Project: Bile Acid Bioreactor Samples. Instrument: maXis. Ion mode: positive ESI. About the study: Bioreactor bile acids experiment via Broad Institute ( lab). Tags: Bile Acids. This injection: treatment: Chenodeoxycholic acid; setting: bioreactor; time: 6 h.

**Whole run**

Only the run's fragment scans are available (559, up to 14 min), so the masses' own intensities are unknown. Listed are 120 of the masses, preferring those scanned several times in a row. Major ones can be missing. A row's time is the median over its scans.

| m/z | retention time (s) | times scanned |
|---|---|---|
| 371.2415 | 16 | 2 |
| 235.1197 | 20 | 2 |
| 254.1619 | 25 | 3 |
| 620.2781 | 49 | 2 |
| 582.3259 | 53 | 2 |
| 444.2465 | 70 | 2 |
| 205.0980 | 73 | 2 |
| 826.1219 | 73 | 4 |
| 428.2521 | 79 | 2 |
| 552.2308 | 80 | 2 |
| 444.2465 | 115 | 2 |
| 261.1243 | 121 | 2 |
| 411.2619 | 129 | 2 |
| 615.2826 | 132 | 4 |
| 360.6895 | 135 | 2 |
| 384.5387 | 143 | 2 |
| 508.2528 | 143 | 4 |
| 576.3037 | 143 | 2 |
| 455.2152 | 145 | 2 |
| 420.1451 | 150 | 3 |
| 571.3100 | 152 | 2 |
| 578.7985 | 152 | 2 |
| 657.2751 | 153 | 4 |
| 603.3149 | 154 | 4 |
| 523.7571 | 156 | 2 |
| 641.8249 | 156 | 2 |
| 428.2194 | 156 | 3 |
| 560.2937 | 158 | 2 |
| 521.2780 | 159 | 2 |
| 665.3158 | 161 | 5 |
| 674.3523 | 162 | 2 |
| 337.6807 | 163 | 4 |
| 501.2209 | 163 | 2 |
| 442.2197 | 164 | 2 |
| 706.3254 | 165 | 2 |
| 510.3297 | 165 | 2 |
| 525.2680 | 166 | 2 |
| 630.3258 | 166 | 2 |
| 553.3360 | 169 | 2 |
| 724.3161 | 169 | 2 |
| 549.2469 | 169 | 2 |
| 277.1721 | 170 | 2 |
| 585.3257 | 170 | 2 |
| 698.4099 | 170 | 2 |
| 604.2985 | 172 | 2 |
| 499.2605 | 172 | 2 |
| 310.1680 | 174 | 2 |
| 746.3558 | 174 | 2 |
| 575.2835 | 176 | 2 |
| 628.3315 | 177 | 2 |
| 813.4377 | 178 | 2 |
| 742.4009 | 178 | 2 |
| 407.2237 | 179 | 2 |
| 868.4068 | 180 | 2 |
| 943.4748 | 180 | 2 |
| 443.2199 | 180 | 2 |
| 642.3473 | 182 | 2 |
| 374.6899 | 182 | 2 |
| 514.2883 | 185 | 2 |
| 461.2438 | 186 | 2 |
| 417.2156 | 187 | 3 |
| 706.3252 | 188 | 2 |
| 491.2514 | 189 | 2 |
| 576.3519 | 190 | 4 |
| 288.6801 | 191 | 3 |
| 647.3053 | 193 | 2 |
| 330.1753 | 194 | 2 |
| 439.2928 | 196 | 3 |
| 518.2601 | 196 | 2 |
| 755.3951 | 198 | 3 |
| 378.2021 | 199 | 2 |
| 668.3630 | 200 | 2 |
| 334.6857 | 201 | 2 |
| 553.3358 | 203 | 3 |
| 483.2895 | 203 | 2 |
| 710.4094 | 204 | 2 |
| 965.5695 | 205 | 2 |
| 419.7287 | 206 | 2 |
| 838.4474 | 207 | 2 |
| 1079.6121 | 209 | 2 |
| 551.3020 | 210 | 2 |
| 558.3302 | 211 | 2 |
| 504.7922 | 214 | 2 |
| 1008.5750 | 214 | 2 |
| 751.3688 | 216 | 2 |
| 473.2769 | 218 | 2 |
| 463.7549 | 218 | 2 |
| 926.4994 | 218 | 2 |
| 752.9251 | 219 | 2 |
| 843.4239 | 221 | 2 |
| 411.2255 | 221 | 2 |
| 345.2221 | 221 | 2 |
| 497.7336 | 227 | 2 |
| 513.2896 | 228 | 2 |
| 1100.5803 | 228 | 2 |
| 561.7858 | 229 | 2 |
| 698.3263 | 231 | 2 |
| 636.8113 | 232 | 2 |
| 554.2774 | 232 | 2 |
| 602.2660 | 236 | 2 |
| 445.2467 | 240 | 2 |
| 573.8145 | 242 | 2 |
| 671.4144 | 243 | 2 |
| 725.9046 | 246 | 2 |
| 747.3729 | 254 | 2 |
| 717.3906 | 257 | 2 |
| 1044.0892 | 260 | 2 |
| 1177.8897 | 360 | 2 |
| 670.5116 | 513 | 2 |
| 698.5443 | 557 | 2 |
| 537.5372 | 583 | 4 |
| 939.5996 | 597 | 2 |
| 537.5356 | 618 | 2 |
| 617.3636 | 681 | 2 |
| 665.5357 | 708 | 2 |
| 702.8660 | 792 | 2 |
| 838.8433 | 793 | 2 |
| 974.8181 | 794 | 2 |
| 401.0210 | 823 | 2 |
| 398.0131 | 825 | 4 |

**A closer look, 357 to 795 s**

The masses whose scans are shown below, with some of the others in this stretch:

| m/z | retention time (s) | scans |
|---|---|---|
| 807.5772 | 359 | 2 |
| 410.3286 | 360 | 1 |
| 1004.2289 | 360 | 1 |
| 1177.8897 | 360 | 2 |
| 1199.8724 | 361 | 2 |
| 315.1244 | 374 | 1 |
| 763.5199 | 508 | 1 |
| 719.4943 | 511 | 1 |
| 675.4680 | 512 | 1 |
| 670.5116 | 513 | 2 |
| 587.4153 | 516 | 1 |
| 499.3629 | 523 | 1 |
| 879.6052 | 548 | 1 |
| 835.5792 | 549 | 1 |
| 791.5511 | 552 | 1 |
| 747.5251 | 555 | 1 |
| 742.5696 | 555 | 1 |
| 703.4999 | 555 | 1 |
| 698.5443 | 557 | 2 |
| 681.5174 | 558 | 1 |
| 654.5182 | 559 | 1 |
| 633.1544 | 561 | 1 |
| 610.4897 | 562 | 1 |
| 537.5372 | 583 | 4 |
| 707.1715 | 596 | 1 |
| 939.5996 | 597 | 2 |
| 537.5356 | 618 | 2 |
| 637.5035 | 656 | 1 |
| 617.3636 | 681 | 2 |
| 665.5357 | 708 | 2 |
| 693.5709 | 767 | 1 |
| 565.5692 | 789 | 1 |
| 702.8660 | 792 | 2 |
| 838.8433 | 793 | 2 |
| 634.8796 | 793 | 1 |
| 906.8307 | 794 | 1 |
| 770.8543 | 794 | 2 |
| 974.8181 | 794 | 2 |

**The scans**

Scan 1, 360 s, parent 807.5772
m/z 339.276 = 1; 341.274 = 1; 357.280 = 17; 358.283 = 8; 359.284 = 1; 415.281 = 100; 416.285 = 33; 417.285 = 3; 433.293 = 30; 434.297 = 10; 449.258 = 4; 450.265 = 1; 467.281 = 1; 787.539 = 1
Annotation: Ion formula C48H80NaO8+; adduct and structure open. (p = 0.97) Likely class: Steroids and steroid derivatives.

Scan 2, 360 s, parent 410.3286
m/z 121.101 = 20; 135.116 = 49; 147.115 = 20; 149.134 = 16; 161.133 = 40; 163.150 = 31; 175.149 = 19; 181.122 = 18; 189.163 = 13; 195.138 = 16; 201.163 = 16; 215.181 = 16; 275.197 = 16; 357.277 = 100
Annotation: Likely Deoxycholic acid, CC(CCC(=O)O)C1CCC2C3CCC4CC(O)CCC4(C)C3CC(O)C12C or a close isomer (C24H40O4, [M+NH4]+). (p = 0.79). Likely class: Steroids and steroid derivatives.
Candidates for C24H40O4 [M+NH4]+, with the chance of each: Deoxycholic acid, CC(CCC(=O)O)C1CCC2C3CCC4CC(O)CCC4(C)C3CC(O)C12C: 0.39 | Hyodeoxycholic acid, CC(CCC(=O)O)C1CCC2C3CC(O)C4CC(O)CCC4(C)C3CCC12C: 0.08 | ChenoDeoxyCholic acid, CC(CCC(=O)O)C1CCC2C3C(O)CC4CC(O)CCC4(C)C3CCC12C: 0.08 | CC(CCC(=O)O)C1CCC2C3CCC4CC(O)CCC4(C)C3C(O)CC12C: 0.04 | 11beta,12beta-Dihydroxy-5beta-cholan-24-oic Acid, CC(CCC(=O)O)C1CCC2C3CCC4CCCCC4(C)C3C(O)C(O)C12C: 0.04 | other: 0.37
Peak assignments: 121.101 C9H13+ | 135.116 C10H15+ | 147.115 C11H15+ | 149.134 C11H17+ | 161.133 C12H17+ | 163.150 C12H19+ | 175.149 C13H19+ | 181.122 C11H17O2+ | 189.163 C14H21+ | 195.138 C12H19O2+ | 201.163 C15H21+ | 215.181 C16H23+ | 357.277 C24H37O2+ (2 H2O + NH3 lost)

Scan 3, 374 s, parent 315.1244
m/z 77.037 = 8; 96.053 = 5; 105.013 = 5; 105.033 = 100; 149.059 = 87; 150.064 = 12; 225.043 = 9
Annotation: [M+H]+ of C18H18O5, probably Diethylene glycol dibenzoate, O=C(OCCOCCOC(=O)c1ccccc1)c1ccccc1. (p = 0.82).
Candidates for C18H18O5 [M+H]+, with the chance of each: Diethylene glycol dibenzoate, O=C(OCCOCCOC(=O)c1ccccc1)c1ccccc1: 0.82 | other: 0.18
Peak assignments: 77.037 C6H5+ phenyl | 105.033 C7H5O+ benzoyl | 149.059 C9H9O2+ (*CCOC(=O)c1ccccc1)

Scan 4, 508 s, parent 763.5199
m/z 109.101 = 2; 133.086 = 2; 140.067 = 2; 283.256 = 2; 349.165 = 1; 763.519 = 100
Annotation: Ion formula probably C40H75O13+. (p = 0.50).
Peak assignments: 109.101 C8H13+ | 133.086 C6H13O3+ | 349.165 C19H25O6+ | 763.519 C40H75O13+ precursor

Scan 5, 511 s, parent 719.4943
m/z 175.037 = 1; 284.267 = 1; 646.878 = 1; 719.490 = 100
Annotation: Ion formula C36H72NaO12+; adduct and structure open. This ion alone may not settle the call.

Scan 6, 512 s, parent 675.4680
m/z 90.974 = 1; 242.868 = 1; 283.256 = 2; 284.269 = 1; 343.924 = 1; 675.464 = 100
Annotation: Ion formula C34H68NaO11+; adduct and structure open. This ion alone may not settle the call.

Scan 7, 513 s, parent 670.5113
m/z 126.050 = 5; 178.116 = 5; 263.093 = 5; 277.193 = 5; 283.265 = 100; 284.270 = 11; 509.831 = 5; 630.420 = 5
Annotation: Tentatively CCCCCCCCCCCCCCCC(=O)OCCOCCOCCOCCOCCOCCOCCOCCOCCO or a related isomer (C34H68O11, [M+NH4]+). (p = 0.63). Likely class: Fatty Acyls. This scan alone may not settle the call.
Peak assignments: 263.093 C14H15O5+ | 277.193 C21H25+ | 283.265 C18H35O2+

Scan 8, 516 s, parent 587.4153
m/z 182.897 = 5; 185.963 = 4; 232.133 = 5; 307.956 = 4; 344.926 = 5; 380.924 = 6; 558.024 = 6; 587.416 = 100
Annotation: Ion formula probably C30H60NaO9+. This ion alone may not settle the call.

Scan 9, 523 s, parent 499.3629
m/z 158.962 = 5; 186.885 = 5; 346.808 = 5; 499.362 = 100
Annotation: Ion formula C26H52NaO7+; adduct and structure open. This ion alone may not settle the call.

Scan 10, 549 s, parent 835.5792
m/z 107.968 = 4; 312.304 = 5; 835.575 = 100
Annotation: Tentatively CCCCCCCCCCCCCCCCCC(=O)OCCOCCOCCOCCOCCOCCOCCOCCOCCOCCOCCOCCO or a related isomer (C42H84O14, [M+Na]+). (p = 0.65) Likely class: Fatty Acyls. This ion alone may not settle the call.

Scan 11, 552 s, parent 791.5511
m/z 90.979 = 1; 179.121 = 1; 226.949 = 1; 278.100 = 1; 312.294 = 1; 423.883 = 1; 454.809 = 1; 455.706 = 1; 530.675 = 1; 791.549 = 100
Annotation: Ion formula probably C40H80NaO13+. This ion alone may not settle the call.

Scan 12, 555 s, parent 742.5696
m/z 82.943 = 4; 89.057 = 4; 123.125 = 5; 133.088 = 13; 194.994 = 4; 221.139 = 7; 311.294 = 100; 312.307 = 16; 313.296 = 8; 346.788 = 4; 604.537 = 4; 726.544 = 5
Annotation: Tentatively CCCCCCCCCCCCCCCCCC(=O)OCCOCCOCCOCCOCCOCCOCCOCCOCCOCCO or a related isomer (C38H76O12, [M+NH4]+). (p = 0.64). Likely class: Fatty Acyls.
Peak assignments: 221.139 C10H21O5+ | 311.294 C20H39O2+ | 726.544 C37H76NO12+ (CH4 lost)

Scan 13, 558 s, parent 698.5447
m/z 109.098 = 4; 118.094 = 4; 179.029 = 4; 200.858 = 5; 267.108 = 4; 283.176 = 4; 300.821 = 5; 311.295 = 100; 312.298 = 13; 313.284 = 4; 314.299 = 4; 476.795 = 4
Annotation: Tentatively CCCCCCCCCCCCCCCCCC(=O)OCCOCCOCCOCCOCCOCCOCCOCCOCCO or a related isomer (C36H72O11, [M+NH4]+). This scan alone may not settle the call. (p = 0.61).
Peak assignments: 311.295 C20H39O2+

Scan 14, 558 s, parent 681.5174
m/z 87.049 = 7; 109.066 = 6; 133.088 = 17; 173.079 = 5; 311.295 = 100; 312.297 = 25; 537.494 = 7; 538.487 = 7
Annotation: Comes out with scan 13, and together they fit one molecule, C36H72O11, as [M+NH4]+ there and [M+H]+ here. So this ion is probably C36H73O11+.
Peak assignments: 109.066 C7H9O+ | 311.295 C20H39O2+

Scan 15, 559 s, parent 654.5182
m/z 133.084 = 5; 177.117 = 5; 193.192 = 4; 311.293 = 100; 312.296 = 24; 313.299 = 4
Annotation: Likely CCCCCCCCCCCCCCCCCC(=O)OCCOCCOCCOCCOCCOCCOCCOCCO or a close isomer (C34H68O10, [M+NH4]+). (p = 0.73). Likely class: Fatty Acyls.
Peak assignments: 311.293 C20H39O2+

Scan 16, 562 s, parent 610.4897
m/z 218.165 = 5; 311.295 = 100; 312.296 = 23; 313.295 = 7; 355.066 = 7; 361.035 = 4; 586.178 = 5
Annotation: Tentatively CCCCCCCCCCCCCCCCCC(=O)OCCOCCOCCOCCOCCOCCOCCO or a related isomer (C32H64O9, [M+NH4]+). (p = 0.56). Likely class: Fatty Acyls.
Peak assignments: 311.295 C20H39O2+

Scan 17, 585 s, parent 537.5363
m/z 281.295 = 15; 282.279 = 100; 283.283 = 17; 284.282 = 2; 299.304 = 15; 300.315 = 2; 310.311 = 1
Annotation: Tentatively N-[2-(hexadecanoylamino)ethyl]hexadecanamide, CCCCCCCCCCCCCCCC(=O)NCCNC(=O)CCCCCCCCCCCCCCC or a related isomer (C34H68N2O2, [M+H]+). (p = 0.68). Likely class: Fatty Acyls.
Peak assignments: 281.295 C18H37N2+ | 282.279 C18H36NO+ | 299.304 C18H39N2O+

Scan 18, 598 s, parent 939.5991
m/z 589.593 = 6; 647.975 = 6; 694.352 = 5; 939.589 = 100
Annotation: [M+Na]+ of C56H84O10; best candidate, uncertain: CC(C)(C)c1cc(CCC(=O)OCC(CO)(COC(=O)CCc2cc(C(C)(C)C)c(O)c(C(C)(C)C)c2)COC(=O)CCc2cc(C(C)(C)C)c(O)c(C(C)(C)C)c2)cc(C(C)(C)C)c1O. This ion alone may not settle the call. (p = 0.65)

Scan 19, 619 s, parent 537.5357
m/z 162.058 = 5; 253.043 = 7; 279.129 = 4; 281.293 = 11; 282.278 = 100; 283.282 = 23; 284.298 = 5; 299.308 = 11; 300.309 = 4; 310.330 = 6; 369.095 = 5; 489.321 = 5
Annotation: Tentatively N-[2-(hexadecanoylamino)ethyl]hexadecanamide, CCCCCCCCCCCCCCCC(=O)NCCNC(=O)CCCCCCCCCCCCCCC or a related isomer (C34H68N2O2, [M+H]+). (p = 0.59). Likely class: Fatty Acyls. This scan alone may not settle the call.
Peak assignments: 281.293 C18H37N2+ | 282.278 C18H36NO+ | 299.308 C18H39N2O+

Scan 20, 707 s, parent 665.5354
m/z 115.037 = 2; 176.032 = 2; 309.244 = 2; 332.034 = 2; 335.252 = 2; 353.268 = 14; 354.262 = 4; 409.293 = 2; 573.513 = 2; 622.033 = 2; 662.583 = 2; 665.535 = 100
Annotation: C38H74NaO7+; most likely C38H74O7 as [M+Na]+. No structure assigned. This scan alone may not settle the call. (p = 0.85).
Peak assignments: 115.037 C3H8NaO3+ | 309.244 C19H33O3+ | 335.252 C19H36NaO3+ | 409.293 C22H42NaO5+ | 573.513 C34H69O6+ (C4H5NaO lost) | 665.535 C38H74NaO7+ precursor

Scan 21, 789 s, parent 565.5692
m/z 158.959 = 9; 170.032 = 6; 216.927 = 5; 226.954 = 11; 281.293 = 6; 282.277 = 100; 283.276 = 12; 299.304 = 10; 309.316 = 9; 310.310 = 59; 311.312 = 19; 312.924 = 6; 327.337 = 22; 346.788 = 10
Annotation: Tentatively N-[2-(hexadecanoylamino)ethyl]octadecanamide, CCCCCCCCCCCCCCCCCC(=O)NCCNC(=O)CCCCCCCCCCCCCCC or a related isomer (C36H72N2O2, [M+H]+). This scan alone may not settle the call. (p = 0.68).
Peak assignments: 281.293 C18H37N2+ | 282.277 C18H36NO+ | 283.276 C17H35N2O+ | 299.304 C18H39N2O+ | 309.316 C21H41O+ | 310.310 C20H40NO+ | 327.337 C20H43N2O+

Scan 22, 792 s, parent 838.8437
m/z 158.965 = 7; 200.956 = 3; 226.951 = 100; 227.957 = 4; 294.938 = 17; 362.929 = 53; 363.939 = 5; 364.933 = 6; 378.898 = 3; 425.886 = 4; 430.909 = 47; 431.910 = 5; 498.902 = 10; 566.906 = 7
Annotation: Likely salt cluster ion. (p = 0.89)

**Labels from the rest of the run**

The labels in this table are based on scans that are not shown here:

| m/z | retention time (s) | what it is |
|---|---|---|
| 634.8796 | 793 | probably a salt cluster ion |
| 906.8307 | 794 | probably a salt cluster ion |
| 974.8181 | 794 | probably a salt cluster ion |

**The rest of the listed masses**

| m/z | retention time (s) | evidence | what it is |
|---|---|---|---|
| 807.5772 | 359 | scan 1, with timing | probably [2M+Na]+ of the molecule that gives 410.3286 (likely Deoxycholic acid or an isomer) |
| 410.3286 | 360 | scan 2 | likely Deoxycholic acid or an isomer, C24H40O4 [M+NH4]+ |
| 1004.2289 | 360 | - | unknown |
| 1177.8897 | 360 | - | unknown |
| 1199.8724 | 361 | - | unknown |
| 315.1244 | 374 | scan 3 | likely Diethylene glycol dibenzoate, C18H18O5 [M+H]+, usually a lab contaminant |
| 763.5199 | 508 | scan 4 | tentatively C40H75O13+ |
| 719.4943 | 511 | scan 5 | probably C36H72NaO12+ |
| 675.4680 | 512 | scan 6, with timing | probably [M+Na]+ of the molecule that gives 670.5116 (C34H68O11), usually a lab contaminant |
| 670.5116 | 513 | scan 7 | tentatively CCCCCCCCCCCCCCCC(=O)OCCOCCOCCOCCOCCOCCOCCOCCOCCO or an isomer, C34H68O11 [M+NH4]+, usually a lab contaminant |
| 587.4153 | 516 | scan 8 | tentatively C30H60NaO9+ |
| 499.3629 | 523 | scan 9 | probably C26H52NaO7+ |
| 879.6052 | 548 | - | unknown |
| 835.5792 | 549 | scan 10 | tentatively CCCCCCCCCCCCCCCCCC(=O)OCCOCCOCCOCCOCCOCCOCCOCCOCCOCCOCCOCCO or an isomer, C42H84O14 [M+Na]+, usually a lab contaminant |
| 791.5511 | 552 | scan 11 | tentatively C40H80NaO13+ |
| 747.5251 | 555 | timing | probably [M+Na]+ of the molecule that gives 742.5696 (C38H76O12), usually a lab contaminant |
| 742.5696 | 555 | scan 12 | tentatively CCCCCCCCCCCCCCCCCC(=O)OCCOCCOCCOCCOCCOCCOCCOCCOCCOCCO or an isomer, C38H76O12 [M+NH4]+, usually a lab contaminant |
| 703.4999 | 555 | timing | probably [M+Na]+ of the molecule that gives 698.5443 (C36H72O11), usually a lab contaminant |
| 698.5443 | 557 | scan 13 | tentatively CCCCCCCCCCCCCCCCCC(=O)OCCOCCOCCOCCOCCOCCOCCOCCOCCO or an isomer, C36H72O11 [M+NH4]+, usually a lab contaminant |
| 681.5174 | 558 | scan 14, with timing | probably [M+H]+ of the molecule that gives 698.5443 (C36H72O11), usually a lab contaminant |
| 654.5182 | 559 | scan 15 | likely CCCCCCCCCCCCCCCCCC(=O)OCCOCCOCCOCCOCCOCCOCCOCCO or an isomer, C34H68O10 [M+NH4]+, usually a lab contaminant |
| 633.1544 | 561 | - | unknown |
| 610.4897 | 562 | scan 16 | tentatively CCCCCCCCCCCCCCCCCC(=O)OCCOCCOCCOCCOCCOCCOCCO or an isomer, C32H64O9 [M+NH4]+, usually a lab contaminant |
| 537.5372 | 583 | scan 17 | tentatively N-[2-(hexadecanoylamino)ethyl]hexadecanamide or an isomer, C34H68N2O2 [M+H]+, usually a lab contaminant |
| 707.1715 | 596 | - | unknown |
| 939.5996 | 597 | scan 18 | tentatively CC(C)(C)c1cc(CCC(=O)OCC(CO)(COC(=O)CCc2cc(C(C)(C)C)c(O)c(C(C)(C)C)c2)COC(=O)CCc2cc(C(C)(C)C)c(O)c(C(C)(C)C)c2)cc(C(C)(C)C)c1O, C56H84O10 [M+Na]+, usually a lab contaminant |
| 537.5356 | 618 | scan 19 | tentatively N-[2-(hexadecanoylamino)ethyl]hexadecanamide or an isomer, C34H68N2O2 [M+H]+, usually a lab contaminant |
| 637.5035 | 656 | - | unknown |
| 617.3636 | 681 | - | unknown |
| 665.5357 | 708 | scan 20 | probably C38H74O7 [M+Na]+ |
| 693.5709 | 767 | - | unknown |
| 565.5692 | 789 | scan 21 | tentatively N-[2-(hexadecanoylamino)ethyl]octadecanamide or an isomer, C36H72N2O2 [M+H]+, usually a lab contaminant |
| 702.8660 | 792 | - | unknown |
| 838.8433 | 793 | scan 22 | probably a salt cluster ion |
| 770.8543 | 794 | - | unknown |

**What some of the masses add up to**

- At 360 s, 2 masses probably come from one molecule, likely Deoxycholic acid or an isomer (C24H40O4): 410.3286 [M+NH4]+ and 807.5772 [2M+Na]+.
- At 513 s, 2 masses probably come from one molecule, tentatively CCCCCCCCCCCCCCCC(=O)OCCOCCOCCOCCOCCOCCOCCOCCOCCO or an isomer (C34H68O11), usually a lab contaminant: 670.5116 [M+NH4]+ and 675.4680 [M+Na]+.
- At 555 s, 2 masses probably come from one molecule, tentatively CCCCCCCCCCCCCCCCCC(=O)OCCOCCOCCOCCOCCOCCOCCOCCOCCOCCO or an isomer (C38H76O12), usually a lab contaminant: 742.5696 [M+NH4]+ and 747.5251 [M+Na]+.
- At 557 s, 3 masses probably come from one molecule, tentatively CCCCCCCCCCCCCCCCCC(=O)OCCOCCOCCOCCOCCOCCOCCOCCOCCO or an isomer (C36H72O11), usually a lab contaminant: 698.5443 [M+NH4]+, 681.5174 [M+H]+ and 703.4999 [M+Na]+.